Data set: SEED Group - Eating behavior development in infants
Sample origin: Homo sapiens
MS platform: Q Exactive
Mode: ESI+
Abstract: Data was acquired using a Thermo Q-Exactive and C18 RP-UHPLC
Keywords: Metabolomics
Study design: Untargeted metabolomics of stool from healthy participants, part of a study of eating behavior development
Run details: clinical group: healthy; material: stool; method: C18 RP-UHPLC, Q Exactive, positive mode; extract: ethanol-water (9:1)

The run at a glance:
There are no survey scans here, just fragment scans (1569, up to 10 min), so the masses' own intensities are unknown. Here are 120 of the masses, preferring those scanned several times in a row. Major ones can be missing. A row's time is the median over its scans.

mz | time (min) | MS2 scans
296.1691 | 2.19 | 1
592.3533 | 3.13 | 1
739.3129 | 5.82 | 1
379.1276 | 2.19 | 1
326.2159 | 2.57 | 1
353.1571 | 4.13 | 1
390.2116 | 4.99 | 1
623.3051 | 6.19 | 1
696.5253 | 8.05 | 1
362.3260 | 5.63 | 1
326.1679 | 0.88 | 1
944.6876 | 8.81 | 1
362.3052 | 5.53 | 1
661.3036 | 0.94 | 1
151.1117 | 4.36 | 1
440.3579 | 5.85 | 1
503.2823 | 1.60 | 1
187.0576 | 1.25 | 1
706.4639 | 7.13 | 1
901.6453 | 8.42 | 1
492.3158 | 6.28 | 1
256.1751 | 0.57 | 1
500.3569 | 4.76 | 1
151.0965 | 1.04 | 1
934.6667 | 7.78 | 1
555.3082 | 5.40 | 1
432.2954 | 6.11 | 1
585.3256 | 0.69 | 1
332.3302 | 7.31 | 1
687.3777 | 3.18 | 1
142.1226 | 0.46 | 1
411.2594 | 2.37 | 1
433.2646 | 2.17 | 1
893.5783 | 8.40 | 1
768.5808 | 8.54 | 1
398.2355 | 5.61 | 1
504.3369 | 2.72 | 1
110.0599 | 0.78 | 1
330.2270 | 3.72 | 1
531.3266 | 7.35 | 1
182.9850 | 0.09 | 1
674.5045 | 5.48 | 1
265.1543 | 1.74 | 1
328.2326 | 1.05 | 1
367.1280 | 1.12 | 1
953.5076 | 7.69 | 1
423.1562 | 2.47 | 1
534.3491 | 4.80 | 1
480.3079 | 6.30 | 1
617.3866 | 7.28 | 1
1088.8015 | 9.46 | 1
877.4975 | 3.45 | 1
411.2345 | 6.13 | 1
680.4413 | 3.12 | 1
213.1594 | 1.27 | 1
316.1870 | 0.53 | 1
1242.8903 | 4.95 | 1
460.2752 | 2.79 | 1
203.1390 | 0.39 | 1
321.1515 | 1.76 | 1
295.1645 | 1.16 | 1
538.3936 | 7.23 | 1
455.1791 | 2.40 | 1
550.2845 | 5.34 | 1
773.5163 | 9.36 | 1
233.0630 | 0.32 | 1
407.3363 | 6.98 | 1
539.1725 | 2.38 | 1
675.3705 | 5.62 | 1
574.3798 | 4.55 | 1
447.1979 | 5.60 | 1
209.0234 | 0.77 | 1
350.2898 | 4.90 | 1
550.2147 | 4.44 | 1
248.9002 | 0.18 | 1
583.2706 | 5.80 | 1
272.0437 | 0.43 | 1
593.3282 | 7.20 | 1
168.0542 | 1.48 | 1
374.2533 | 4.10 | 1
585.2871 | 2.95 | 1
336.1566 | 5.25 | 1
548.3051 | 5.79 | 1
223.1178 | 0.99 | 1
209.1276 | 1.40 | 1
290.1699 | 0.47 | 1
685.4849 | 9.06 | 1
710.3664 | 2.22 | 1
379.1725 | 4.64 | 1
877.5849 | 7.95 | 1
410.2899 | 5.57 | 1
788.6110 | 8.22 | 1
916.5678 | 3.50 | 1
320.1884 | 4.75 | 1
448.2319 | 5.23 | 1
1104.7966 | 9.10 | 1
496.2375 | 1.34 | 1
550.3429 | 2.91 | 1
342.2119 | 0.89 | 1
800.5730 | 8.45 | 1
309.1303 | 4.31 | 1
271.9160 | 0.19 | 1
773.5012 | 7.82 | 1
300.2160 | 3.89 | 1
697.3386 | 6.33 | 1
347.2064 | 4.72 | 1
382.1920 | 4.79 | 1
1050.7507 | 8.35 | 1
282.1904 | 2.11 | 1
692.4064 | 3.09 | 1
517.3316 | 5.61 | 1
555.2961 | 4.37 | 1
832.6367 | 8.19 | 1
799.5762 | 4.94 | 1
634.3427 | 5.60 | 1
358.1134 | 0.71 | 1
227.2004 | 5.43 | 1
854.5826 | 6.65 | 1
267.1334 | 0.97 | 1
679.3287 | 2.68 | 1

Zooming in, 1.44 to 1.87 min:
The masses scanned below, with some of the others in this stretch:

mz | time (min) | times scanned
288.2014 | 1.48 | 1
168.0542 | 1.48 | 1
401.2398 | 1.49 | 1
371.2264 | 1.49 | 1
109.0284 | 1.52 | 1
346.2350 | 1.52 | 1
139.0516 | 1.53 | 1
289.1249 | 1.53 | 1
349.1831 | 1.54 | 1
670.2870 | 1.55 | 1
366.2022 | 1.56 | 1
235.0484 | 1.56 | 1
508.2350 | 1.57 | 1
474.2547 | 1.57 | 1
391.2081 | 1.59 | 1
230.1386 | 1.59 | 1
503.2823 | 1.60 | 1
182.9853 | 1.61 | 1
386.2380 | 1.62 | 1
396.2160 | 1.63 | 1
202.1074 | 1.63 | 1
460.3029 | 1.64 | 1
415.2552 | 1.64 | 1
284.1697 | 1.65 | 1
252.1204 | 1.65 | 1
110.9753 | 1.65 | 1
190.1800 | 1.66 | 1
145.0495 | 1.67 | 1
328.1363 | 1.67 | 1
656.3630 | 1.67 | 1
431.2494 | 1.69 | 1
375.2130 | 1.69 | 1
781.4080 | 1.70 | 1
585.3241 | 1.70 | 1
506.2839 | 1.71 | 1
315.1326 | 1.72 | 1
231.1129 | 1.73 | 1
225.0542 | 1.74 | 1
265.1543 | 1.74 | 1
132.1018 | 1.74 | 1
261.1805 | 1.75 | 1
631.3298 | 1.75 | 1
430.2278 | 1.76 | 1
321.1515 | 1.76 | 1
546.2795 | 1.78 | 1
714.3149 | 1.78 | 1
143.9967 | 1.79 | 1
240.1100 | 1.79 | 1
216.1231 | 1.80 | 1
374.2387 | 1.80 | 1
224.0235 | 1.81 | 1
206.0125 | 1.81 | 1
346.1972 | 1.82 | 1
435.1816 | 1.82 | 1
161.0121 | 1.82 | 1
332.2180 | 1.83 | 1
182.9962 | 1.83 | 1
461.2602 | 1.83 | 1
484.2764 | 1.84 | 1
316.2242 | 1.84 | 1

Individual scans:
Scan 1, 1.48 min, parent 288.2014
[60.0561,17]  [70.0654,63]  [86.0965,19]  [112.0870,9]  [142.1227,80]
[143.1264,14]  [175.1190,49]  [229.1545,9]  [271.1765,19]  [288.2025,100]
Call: Ion C12H26N5O3+, likely [M+H]+ of C12H25N5O3; structure open. Confidence 0.76. Likely class: Carboxylic acids and derivatives.
Peaks: 70.0654 C4H8N+; 86.0965 C5H12N+; 112.0870 C5H10N3+; 142.1227 C8H16NO+; 175.1190 C6H15N4O2+; 229.1545 C11H21N2O3+ (loss of CH5N3); 271.1765 C12H23N4O3+ (loss of NH3); 288.2025 C12H26N5O3+ precursor

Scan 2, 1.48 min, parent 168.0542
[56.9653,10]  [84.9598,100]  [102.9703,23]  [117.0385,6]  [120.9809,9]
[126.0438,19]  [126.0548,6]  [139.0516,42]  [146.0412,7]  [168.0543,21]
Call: Reads as metal adduct ion. Confidence 0.57.

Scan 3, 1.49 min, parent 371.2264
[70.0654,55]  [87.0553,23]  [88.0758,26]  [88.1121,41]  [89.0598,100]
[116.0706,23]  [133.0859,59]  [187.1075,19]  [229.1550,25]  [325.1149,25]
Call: By mass alone: 116.0706 C5H10NO2+, 89.0598 C4H9O2+, 88.1121 C5H14N+, 88.0758 C4H10NO+, 87.0553 C3H7N2O+, 70.0654 C4H8N+.

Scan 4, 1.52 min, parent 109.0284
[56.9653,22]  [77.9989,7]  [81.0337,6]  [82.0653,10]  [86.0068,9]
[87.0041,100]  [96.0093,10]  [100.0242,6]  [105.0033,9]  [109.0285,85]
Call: Ion formula probably C6H5O2+. The call may need more than this one scan. Some main peaks are unassigned, so the spectrum may be mixed.

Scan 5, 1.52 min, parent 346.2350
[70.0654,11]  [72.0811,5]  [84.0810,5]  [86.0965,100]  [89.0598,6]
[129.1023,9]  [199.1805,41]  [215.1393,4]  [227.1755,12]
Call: Tentatively Leu-Leu-Thr, CC(C)CC(N)C(=O)NC(CC(C)C)C(=O)NC(C(=O)O)C(C)O or a related isomer (C16H31N3O5, [M+H]+). Confidence 0.50.
Peaks: 70.0654 C4H8N+; 72.0811 C4H10N+; 84.0810 C5H10N+; 86.0965 C5H12N+; 89.0598 C4H9O2+; 129.1023 C6H13N2O+; 199.1805 C11H23N2O+; 215.1393 C10H19N2O3+; 227.1755 C12H23N2O2+

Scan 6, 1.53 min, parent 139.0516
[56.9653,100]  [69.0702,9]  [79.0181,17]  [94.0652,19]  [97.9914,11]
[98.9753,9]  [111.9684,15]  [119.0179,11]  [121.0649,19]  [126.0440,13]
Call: By mass alone: 79.0181 C5H3O+.

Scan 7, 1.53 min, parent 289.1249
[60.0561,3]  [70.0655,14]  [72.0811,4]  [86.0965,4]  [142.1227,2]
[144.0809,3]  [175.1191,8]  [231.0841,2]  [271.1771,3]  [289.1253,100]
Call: By mass alone: 86.0965 C5H12N+, 72.0811 C4H10N+, 70.0655 C4H8N+.

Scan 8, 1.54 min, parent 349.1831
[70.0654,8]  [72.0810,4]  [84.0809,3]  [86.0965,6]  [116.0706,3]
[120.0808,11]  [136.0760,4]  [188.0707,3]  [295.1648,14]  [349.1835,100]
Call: By mass alone: 136.0760 C8H10NO+, 120.0808 C8H10N+, 116.0706 C5H10NO2+, 86.0965 C5H12N+, 84.0809 C5H10N+, 72.0810 C4H10N+, 70.0654 C4H8N+.

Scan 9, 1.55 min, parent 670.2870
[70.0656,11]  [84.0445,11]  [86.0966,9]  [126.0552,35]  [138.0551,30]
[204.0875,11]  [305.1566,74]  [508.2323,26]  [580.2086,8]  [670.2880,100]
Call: By mass alone: 138.0551 C7H8NO2+, 126.0552 C6H8NO2+, 86.0966 C5H12N+, 84.0445 C4H6NO+, 70.0656 C4H8N+.

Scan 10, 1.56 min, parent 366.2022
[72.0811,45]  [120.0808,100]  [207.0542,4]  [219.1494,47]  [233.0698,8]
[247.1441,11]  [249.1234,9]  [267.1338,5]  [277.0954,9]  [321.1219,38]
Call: Ion C18H28N3O5+, likely [M+H]+ of C18H27N3O5; structure open. Confidence 0.97. Likely class: Polypeptides.
Peaks: 72.0811 C4H10N+; 120.0808 C8H10N+; 219.1494 C13H19N2O+; 247.1441 C14H19N2O2+; 249.1234 C13H17N2O3+; 267.1338 C13H19N2O4+ (loss of C5H9NO)

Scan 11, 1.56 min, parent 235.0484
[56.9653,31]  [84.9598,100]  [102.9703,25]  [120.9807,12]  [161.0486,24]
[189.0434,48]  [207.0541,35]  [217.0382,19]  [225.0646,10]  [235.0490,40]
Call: Reads as calcium adduct ion (CaC7H15O6+). Confidence 0.77.

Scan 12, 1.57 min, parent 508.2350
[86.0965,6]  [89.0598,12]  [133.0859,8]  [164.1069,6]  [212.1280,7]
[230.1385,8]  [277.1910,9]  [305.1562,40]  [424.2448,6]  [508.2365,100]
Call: Ion C20H39NNaO12+, likely [M+Na]+ of C20H39NO12; structure open. This scan alone may not settle the call. Confidence 0.73.
Possible structures for C20H39NO12 [M+Na]+ (probability): CC(=O)NC1C(OCCOCCOCCOCCOCCOCCO)OC(CO)C(O)C1O (in silico) (0.17); something else (0.83)
Peaks: 86.0965 C5H12N+; 89.0598 C4H9O2+; 164.1069 C10H14NO+; 212.1280 C11H18NO3+; 230.1385 C11H20NO4+; 305.1562 C12H26NaO7+; 508.2365 C20H39NNaO12+ precursor

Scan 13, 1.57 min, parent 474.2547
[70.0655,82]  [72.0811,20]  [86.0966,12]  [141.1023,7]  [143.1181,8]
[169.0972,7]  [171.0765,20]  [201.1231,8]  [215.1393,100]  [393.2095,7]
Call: Ion formula C19H40NO12+; adduct and structure open. This scan alone may not settle the call. Some main peaks are unassigned, so the spectrum may be mixed.

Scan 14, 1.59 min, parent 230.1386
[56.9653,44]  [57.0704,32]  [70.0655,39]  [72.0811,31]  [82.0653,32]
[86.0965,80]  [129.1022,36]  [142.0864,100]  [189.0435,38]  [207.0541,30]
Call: Ion C11H20NO4+, likely [M+H]+ of C11H19NO4; structure open. Confidence 0.82. Likely class: Carboxylic acids and derivatives.
Peaks: 57.0704 C4H9+; 70.0655 C4H8N+; 72.0811 C4H10N+; 82.0653 C5H8N+; 86.0965 C5H12N+; 142.0864 C7H12NO2+ (loss of C4H8O2)

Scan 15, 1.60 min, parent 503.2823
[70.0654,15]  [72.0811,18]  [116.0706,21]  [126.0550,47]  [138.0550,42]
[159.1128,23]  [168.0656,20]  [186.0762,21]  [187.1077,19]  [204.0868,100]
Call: Ion C20H43N2O12+, likely [M+NH4]+ of C20H39NO12; structure open. Confidence 0.86. Likely class: Organooxygen compounds.
Possible structures for C20H39NO12 [M+NH4]+ (probability): CC(=O)NC1C(OCCOCCOCCOCCOCCOCCO)OC(CO)C(O)C1O (in silico) (0.16); something else (0.84)
Peaks: 70.0654 C4H8N+; 72.0811 C4H10N+; 116.0706 C5H10NO2+; 126.0550 C6H8NO2+; 138.0550 C7H8NO2+; 159.1128 C7H15N2O2+; 168.0656 C8H10NO3+; 186.0762 C8H12NO4+; 187.1077 C8H15N2O3+; 204.0868 C8H14NO5+

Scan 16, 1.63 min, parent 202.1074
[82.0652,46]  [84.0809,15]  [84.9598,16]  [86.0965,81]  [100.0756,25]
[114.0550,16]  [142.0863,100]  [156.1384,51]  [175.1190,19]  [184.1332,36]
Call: Ion C9H16NO4+, likely [M+H]+ of C9H15NO4; structure open. Confidence 0.79.
Peaks: 82.0652 C5H8N+; 84.0809 C5H10N+; 86.0965 C5H12N+; 100.0756 C5H10NO+; 114.0550 C5H8NO2+ (loss of C4H8O2); 142.0863 C7H12NO2+ (loss of C2H4O2)

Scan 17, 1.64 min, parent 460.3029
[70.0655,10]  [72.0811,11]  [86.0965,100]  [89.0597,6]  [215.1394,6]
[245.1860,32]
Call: By mass alone: 89.0597 C4H9O2+, 86.0965 C5H12N+, 72.0811 C4H10N+, 70.0655 C4H8N+.

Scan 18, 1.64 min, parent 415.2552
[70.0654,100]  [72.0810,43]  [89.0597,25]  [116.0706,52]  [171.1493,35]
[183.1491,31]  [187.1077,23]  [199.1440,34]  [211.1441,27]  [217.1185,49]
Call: Ion C19H35N4O6+, likely [M+H]+ of C19H34N4O6; structure open. Confidence 0.98.
Peaks: 70.0654 C4H8N+; 72.0810 C4H10N+; 89.0597 C4H9O2+; 116.0706 C5H10NO2+; 171.1493 C9H19N2O+; 183.1491 C10H19N2O+; 187.1077 C8H15N2O3+; 199.1440 C10H19N2O2+; 211.1441 C11H19N2O2+; 217.1185 C9H17N2O4+

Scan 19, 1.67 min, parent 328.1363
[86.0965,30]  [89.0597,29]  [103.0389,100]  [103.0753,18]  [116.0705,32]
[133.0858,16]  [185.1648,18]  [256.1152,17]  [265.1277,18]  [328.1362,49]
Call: Ion formula probably C13H23NNaO7+. This ion alone may not settle the call. Confidence 0.63.
Peaks: 86.0965 C5H12N+; 89.0597 C4H9O2+; 103.0389 C4H7O3+; 103.0753 C5H11O2+; 116.0705 C5H10NO2+; 256.1152 C10H19NNaO5+ (loss of C3H4O2); 265.1277 C11H21O7+ (loss of C2H2NNa); 328.1362 C13H23NNaO7+ precursor

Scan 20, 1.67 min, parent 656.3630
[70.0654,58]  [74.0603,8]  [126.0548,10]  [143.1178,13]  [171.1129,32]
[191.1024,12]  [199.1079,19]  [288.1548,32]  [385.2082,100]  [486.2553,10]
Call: Ion C29H50N7O10+, likely [M+H]+ of C29H49N7O10; structure open. Confidence 0.95.
Possible structures for C29H49N7O10 [M+H]+ (probability): CC(N)C(=O)NC(C(=O)NC(C(=O)N1CCCC1C(=O)N1CCCC1C(=O)NC(C(=O)NC(C)C(=O)O)C(C)O)C(C)O)C(C)C (in silico) (0.15); something else (0.85)
Peaks: 70.0654 C4H8N+; 74.0603 C3H8NO+; 126.0548 C6H8NO2+; 143.1178 C7H15N2O+; 171.1129 C8H15N2O2+; 191.1024 C7H15N2O4+; 199.1079 C9H15N2O3+; 288.1548 C12H22N3O5+; 385.2082 C17H29N4O6+; 486.2553 C21H36N5O8+

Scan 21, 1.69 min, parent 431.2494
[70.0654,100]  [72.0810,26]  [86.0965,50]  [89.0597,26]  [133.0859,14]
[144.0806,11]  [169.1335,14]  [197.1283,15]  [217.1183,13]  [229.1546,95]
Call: Ion formula probably C19H35N4O7+. This scan alone may not settle the call. Confidence 0.75.
Peaks: 70.0654 C4H8N+; 72.0810 C4H10N+; 86.0965 C5H12N+; 89.0597 C4H9O2+; 144.0806 C10H10N+; 169.1335 C9H17N2O+; 197.1283 C10H17N2O2+; 217.1183 C9H17N2O4+; 229.1546 C11H21N2O3+

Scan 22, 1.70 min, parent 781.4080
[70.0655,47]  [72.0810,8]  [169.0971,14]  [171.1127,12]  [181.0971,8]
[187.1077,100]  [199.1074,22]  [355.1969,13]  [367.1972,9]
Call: Ion formula probably C35H57N8O12+. Confidence 0.51.
Peaks: 70.0655 C4H8N+; 72.0810 C4H10N+; 169.0971 C8H13N2O2+; 171.1127 C8H15N2O2+; 181.0971 C9H13N2O2+; 187.1077 C8H15N2O3+; 199.1074 C9H15N2O3+

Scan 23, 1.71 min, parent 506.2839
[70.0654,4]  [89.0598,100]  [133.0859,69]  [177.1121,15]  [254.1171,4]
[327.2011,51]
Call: By mass alone: 89.0598 C4H9O2+.

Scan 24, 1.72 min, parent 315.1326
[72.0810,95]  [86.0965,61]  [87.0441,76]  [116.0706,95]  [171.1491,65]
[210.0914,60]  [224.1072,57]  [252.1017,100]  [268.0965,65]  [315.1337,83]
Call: Reads as metal adduct ion. Confidence 0.50.

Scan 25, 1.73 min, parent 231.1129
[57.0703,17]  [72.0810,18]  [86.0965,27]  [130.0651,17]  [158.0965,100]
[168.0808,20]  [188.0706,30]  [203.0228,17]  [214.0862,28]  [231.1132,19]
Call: [M+H]+ of C13H14N2O2, probably Tetrahydroharman-3-carboxylic acid, CC1NC(C(=O)O)Cc2c1[nH]c1ccccc21. Confidence 0.85. Likely class: Harmala alkaloids.
Possible structures for C13H14N2O2 [M+H]+ (probability): Tetrahydroharman-3-carboxylic acid, CC1NC(C(=O)O)Cc2c1[nH]c1ccccc21 (0.85); something else (0.15)
Peaks: 57.0703 C4H9+; 72.0810 C4H10N+; 130.0651 C9H8N+ indolylmethyl (quinolinium); 158.0965 C11H12N+ (loss of C2H3NO2); 168.0808 C12H10N+ (loss of CH5NO2); 188.0706 C11H10NO2+ (loss of C2H5N); 214.0862 C13H12NO2+ (loss of NH3); 231.1132 C13H15N2O2+ precursor

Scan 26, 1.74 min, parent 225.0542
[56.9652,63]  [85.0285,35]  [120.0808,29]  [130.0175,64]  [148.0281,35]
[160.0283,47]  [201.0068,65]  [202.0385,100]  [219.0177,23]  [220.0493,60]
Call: Reads as calcium adduct ion (CaC8H13N2O3+). Confidence 0.59.

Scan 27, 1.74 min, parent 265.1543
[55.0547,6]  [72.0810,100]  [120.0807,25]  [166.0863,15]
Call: [M+H]+ of C14H20N2O3; probably Valylphenylalanine, CC(C)C(N)C(=O)NC(Cc1ccccc1)C(=O)O or a near isomer. Confidence 0.77.
Peaks: 55.0547 C4H7+; 72.0810 C4H10N+; 120.0807 C8H10N+; 166.0863 C9H12NO2+ (loss of C5H9NO)

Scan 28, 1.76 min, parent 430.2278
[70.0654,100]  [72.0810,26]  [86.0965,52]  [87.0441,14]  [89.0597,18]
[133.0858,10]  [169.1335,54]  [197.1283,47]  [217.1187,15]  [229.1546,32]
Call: Ion formula probably C18H32N5O7+. This scan alone may not settle the call. Confidence 0.68.
Peaks: 70.0654 C4H8N+; 72.0810 C4H10N+; 86.0965 C5H12N+; 87.0441 C4H7O2+; 89.0597 C4H9O2+; 169.1335 C9H17N2O+; 197.1283 C10H17N2O2+; 217.1187 C9H17N2O4+; 229.1546 C11H21N2O3+

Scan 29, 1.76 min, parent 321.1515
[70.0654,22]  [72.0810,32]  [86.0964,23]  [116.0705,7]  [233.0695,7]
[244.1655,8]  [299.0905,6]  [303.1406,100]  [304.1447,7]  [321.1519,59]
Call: Neutral losses: H2O to 303.1406. By mass alone: 116.0705 C5H10NO2+, 86.0964 C5H12N+, 72.0810 C4H10N+, 70.0654 C4H8N+.

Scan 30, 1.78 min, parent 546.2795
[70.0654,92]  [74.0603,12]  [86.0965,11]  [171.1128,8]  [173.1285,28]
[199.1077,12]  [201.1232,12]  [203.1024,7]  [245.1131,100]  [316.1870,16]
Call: By mass alone: 173.1285 C8H17N2O2+, 171.1128 C8H15N2O2+, 86.0965 C5H12N+, 74.0603 C3H8NO+, 70.0654 C4H8N+.

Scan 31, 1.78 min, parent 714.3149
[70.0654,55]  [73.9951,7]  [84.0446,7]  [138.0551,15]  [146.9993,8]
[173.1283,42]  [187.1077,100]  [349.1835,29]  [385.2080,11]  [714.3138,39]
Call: By mass alone: 173.1283 C8H17N2O2+, 138.0551 C7H8NO2+, 84.0446 C4H6NO+, 70.0654 C4H8N+.

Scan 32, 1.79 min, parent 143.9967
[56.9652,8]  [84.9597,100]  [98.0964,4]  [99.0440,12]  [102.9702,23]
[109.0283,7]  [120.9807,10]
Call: By mass alone: 109.0283 C6H5O2+.

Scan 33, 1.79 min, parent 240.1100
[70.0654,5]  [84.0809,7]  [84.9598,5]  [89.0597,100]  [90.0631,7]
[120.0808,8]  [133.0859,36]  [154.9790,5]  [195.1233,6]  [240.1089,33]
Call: By mass alone: 120.0808 C8H10N+, 89.0597 C4H9O2+, 84.0809 C5H10N+.

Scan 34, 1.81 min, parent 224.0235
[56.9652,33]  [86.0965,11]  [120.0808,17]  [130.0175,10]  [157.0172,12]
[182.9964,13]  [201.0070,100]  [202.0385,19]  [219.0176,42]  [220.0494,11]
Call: Reads as calcium adduct ion (CaC8H10NO4+). Confidence 0.55.

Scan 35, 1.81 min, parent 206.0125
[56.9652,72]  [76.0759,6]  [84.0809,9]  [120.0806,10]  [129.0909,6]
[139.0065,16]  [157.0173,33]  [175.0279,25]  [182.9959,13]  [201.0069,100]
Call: Reads as calcium adduct ion (CaC8H8NO3+). Confidence 0.67.

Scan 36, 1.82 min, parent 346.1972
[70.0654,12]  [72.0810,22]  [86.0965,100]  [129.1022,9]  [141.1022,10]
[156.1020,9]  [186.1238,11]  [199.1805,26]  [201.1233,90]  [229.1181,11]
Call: Tentatively Asp-Leu-Val, CC(C)CC(NC(=O)C(N)CC(=O)O)C(=O)NC(C(=O)O)C(C)C or a related isomer (C15H27N3O6, [M+H]+). Confidence 0.52.
Possible structures for C15H27N3O6 [M+H]+ (probability): Asp-Leu-Val, CC(C)CC(NC(=O)C(N)CC(=O)O)C(=O)NC(C(=O)O)C(C)C (0.08); Asp-Ile-Val, CCC(C)C(NC(=O)C(N)CC(=O)O)C(=O)NC(C(=O)O)C(C)C (0.07); something else (0.85)
Peaks: 70.0654 C4H8N+; 72.0810 C4H10N+; 86.0965 C5H12N+; 129.1022 C6H13N2O+; 141.1022 C7H13N2O+; 156.1020 C8H14NO2+; 186.1238 C8H16N3O2+; 199.1805 C11H23N2O+; 201.1233 C9H17N2O3+; 229.1181 C10H17N2O4+

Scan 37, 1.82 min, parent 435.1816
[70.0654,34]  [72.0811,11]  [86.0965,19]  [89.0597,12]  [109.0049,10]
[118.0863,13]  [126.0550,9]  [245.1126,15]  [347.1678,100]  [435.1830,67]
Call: By mass alone: 126.0550 C6H8NO2+, 118.0863 C5H12NO2+, 89.0597 C4H9O2+, 86.0965 C5H12N+, 72.0811 C4H10N+, 70.0654 C4H8N+.

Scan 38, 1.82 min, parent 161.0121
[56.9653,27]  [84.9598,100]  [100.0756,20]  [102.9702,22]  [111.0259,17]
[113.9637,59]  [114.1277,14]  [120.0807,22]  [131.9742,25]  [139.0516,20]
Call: Reads as calcium adduct ion (CaC4H9O4+). Confidence 0.72.

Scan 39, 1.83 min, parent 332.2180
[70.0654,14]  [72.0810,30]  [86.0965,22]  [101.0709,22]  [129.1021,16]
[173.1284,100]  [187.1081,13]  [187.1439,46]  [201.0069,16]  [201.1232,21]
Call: Ion C15H30N3O5+, likely [M+H]+ of C15H29N3O5; structure open. Confidence 0.94.
Possible structures for C15H29N3O5 [M+H]+ (probability): Thr-Val-Ile, CCC(C)C(NC(=O)C(NC(=O)C(N)C(C)O)C(C)C)C(=O)O (0.19); Thr-Val-Leu, CC(C)CC(NC(=O)C(NC(=O)C(N)C(C)O)C(C)C)C(=O)O (0.17); something else (0.64)
Peaks: 70.0654 C4H8N+; 72.0810 C4H10N+; 86.0965 C5H12N+; 101.0709 C4H9N2O+; 129.1021 C6H13N2O+; 173.1284 C8H17N2O2+; 187.1081 C8H15N2O3+; 187.1439 C9H19N2O2+; 201.1232 C9H17N2O3+

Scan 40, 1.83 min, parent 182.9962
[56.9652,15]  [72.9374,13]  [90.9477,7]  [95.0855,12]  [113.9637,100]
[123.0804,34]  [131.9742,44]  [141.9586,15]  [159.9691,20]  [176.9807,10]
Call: Reads as iron adduct ion (FeC4H7N4O+). Confidence 0.87.

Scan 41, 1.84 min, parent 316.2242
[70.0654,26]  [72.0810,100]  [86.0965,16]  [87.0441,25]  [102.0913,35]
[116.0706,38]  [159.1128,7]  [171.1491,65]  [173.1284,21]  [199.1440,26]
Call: Tentatively CC(C)C(N)C(=O)NC(C(=O)NC(C(=O)O)C(C)C)C(C)C or a related isomer (C15H29N3O4, [M+H]+). Confidence 0.67. Likely class: Polypeptides.
Peaks: 70.0654 C4H8N+; 72.0810 C4H10N+; 86.0965 C5H12N+; 87.0441 C4H7O2+; 102.0913 C5H12NO+; 116.0706 C5H10NO2+; 159.1128 C7H15N2O2+; 171.1491 C9H19N2O+; 173.1284 C8H17N2O2+; 199.1440 C10H19N2O2+

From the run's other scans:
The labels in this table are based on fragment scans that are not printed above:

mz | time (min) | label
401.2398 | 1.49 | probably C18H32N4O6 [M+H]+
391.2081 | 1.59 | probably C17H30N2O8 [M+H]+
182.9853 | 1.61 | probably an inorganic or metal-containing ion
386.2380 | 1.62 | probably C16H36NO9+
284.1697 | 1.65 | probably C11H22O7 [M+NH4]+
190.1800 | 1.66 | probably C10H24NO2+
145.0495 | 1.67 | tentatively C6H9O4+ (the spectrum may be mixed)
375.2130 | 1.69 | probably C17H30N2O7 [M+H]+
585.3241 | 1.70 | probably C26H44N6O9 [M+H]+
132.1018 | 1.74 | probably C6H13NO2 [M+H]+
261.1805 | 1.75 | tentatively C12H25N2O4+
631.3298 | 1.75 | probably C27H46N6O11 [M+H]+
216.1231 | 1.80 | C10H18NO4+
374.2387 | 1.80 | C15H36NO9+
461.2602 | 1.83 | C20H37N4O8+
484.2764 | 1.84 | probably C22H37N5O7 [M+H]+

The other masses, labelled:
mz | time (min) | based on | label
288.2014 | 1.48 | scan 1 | probably C12H25N5O3 [M+H]+
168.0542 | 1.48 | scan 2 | probably a metal adduct ion
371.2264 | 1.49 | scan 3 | unknown
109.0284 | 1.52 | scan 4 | tentatively C6H5O2+ (the spectrum may be mixed)
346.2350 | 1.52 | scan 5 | tentatively Leu-Leu-Thr or an isomer, C16H31N3O5 [M+H]+
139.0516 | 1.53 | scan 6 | unknown
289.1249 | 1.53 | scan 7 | unknown
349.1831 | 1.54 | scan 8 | unknown
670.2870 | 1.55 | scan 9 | unknown
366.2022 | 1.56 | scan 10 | probably C18H27N3O5 [M+H]+
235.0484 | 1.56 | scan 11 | probably a calcium adduct ion
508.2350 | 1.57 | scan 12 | probably C20H39NO12 [M+Na]+
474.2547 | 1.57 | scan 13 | probably C19H40NO12+ (the spectrum may be mixed)
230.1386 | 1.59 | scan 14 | probably C11H19NO4 [M+H]+
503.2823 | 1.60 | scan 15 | probably C20H39NO12 [M+NH4]+
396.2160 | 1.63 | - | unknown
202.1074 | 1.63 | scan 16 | probably C9H15NO4 [M+H]+
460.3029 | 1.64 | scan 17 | unknown
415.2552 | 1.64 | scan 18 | probably C19H34N4O6 [M+H]+
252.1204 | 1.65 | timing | probably [M+Na]+ of the molecule that gives 230.1386 (C11H19NO4)
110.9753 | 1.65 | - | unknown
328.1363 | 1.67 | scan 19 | tentatively C13H23NNaO7+
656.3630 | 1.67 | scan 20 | probably C29H49N7O10 [M+H]+
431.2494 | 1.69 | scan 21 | tentatively C19H35N4O7+
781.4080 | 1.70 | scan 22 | tentatively C35H57N8O12+
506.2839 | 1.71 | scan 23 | unknown
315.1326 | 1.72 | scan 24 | probably a metal adduct ion
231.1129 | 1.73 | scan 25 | likely Tetrahydroharman-3-carboxylic acid, C13H14N2O2 [M+H]+
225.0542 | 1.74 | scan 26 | probably a calcium adduct ion
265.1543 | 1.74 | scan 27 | likely Valylphenylalanine or an isomer, C14H20N2O3 [M+H]+
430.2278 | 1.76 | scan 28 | tentatively C18H32N5O7+
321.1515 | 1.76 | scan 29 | unknown
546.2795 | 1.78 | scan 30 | unknown
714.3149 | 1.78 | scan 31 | unknown
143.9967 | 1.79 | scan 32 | unknown
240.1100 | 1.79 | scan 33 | unknown
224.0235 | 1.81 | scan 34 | probably a calcium adduct ion
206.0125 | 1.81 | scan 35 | probably a calcium adduct ion
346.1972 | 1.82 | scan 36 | tentatively Asp-Leu-Val or an isomer, C15H27N3O6 [M+H]+
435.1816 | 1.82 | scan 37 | unknown
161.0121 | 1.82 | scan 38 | probably a calcium adduct ion
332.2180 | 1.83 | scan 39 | probably C15H29N3O5 [M+H]+
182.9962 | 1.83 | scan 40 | probably an iron adduct ion
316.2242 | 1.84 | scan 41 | tentatively CC(C)C(N)C(=O)NC(C(=O)NC(C(=O)O)C(C)C)C(C)C or an isomer, C15H29N3O4 [M+H]+

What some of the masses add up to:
- At 1.59 min, 2 masses probably come from one molecule, C11H19NO4: 230.1386 [M+H]+ and 252.1204 [M+Na]+.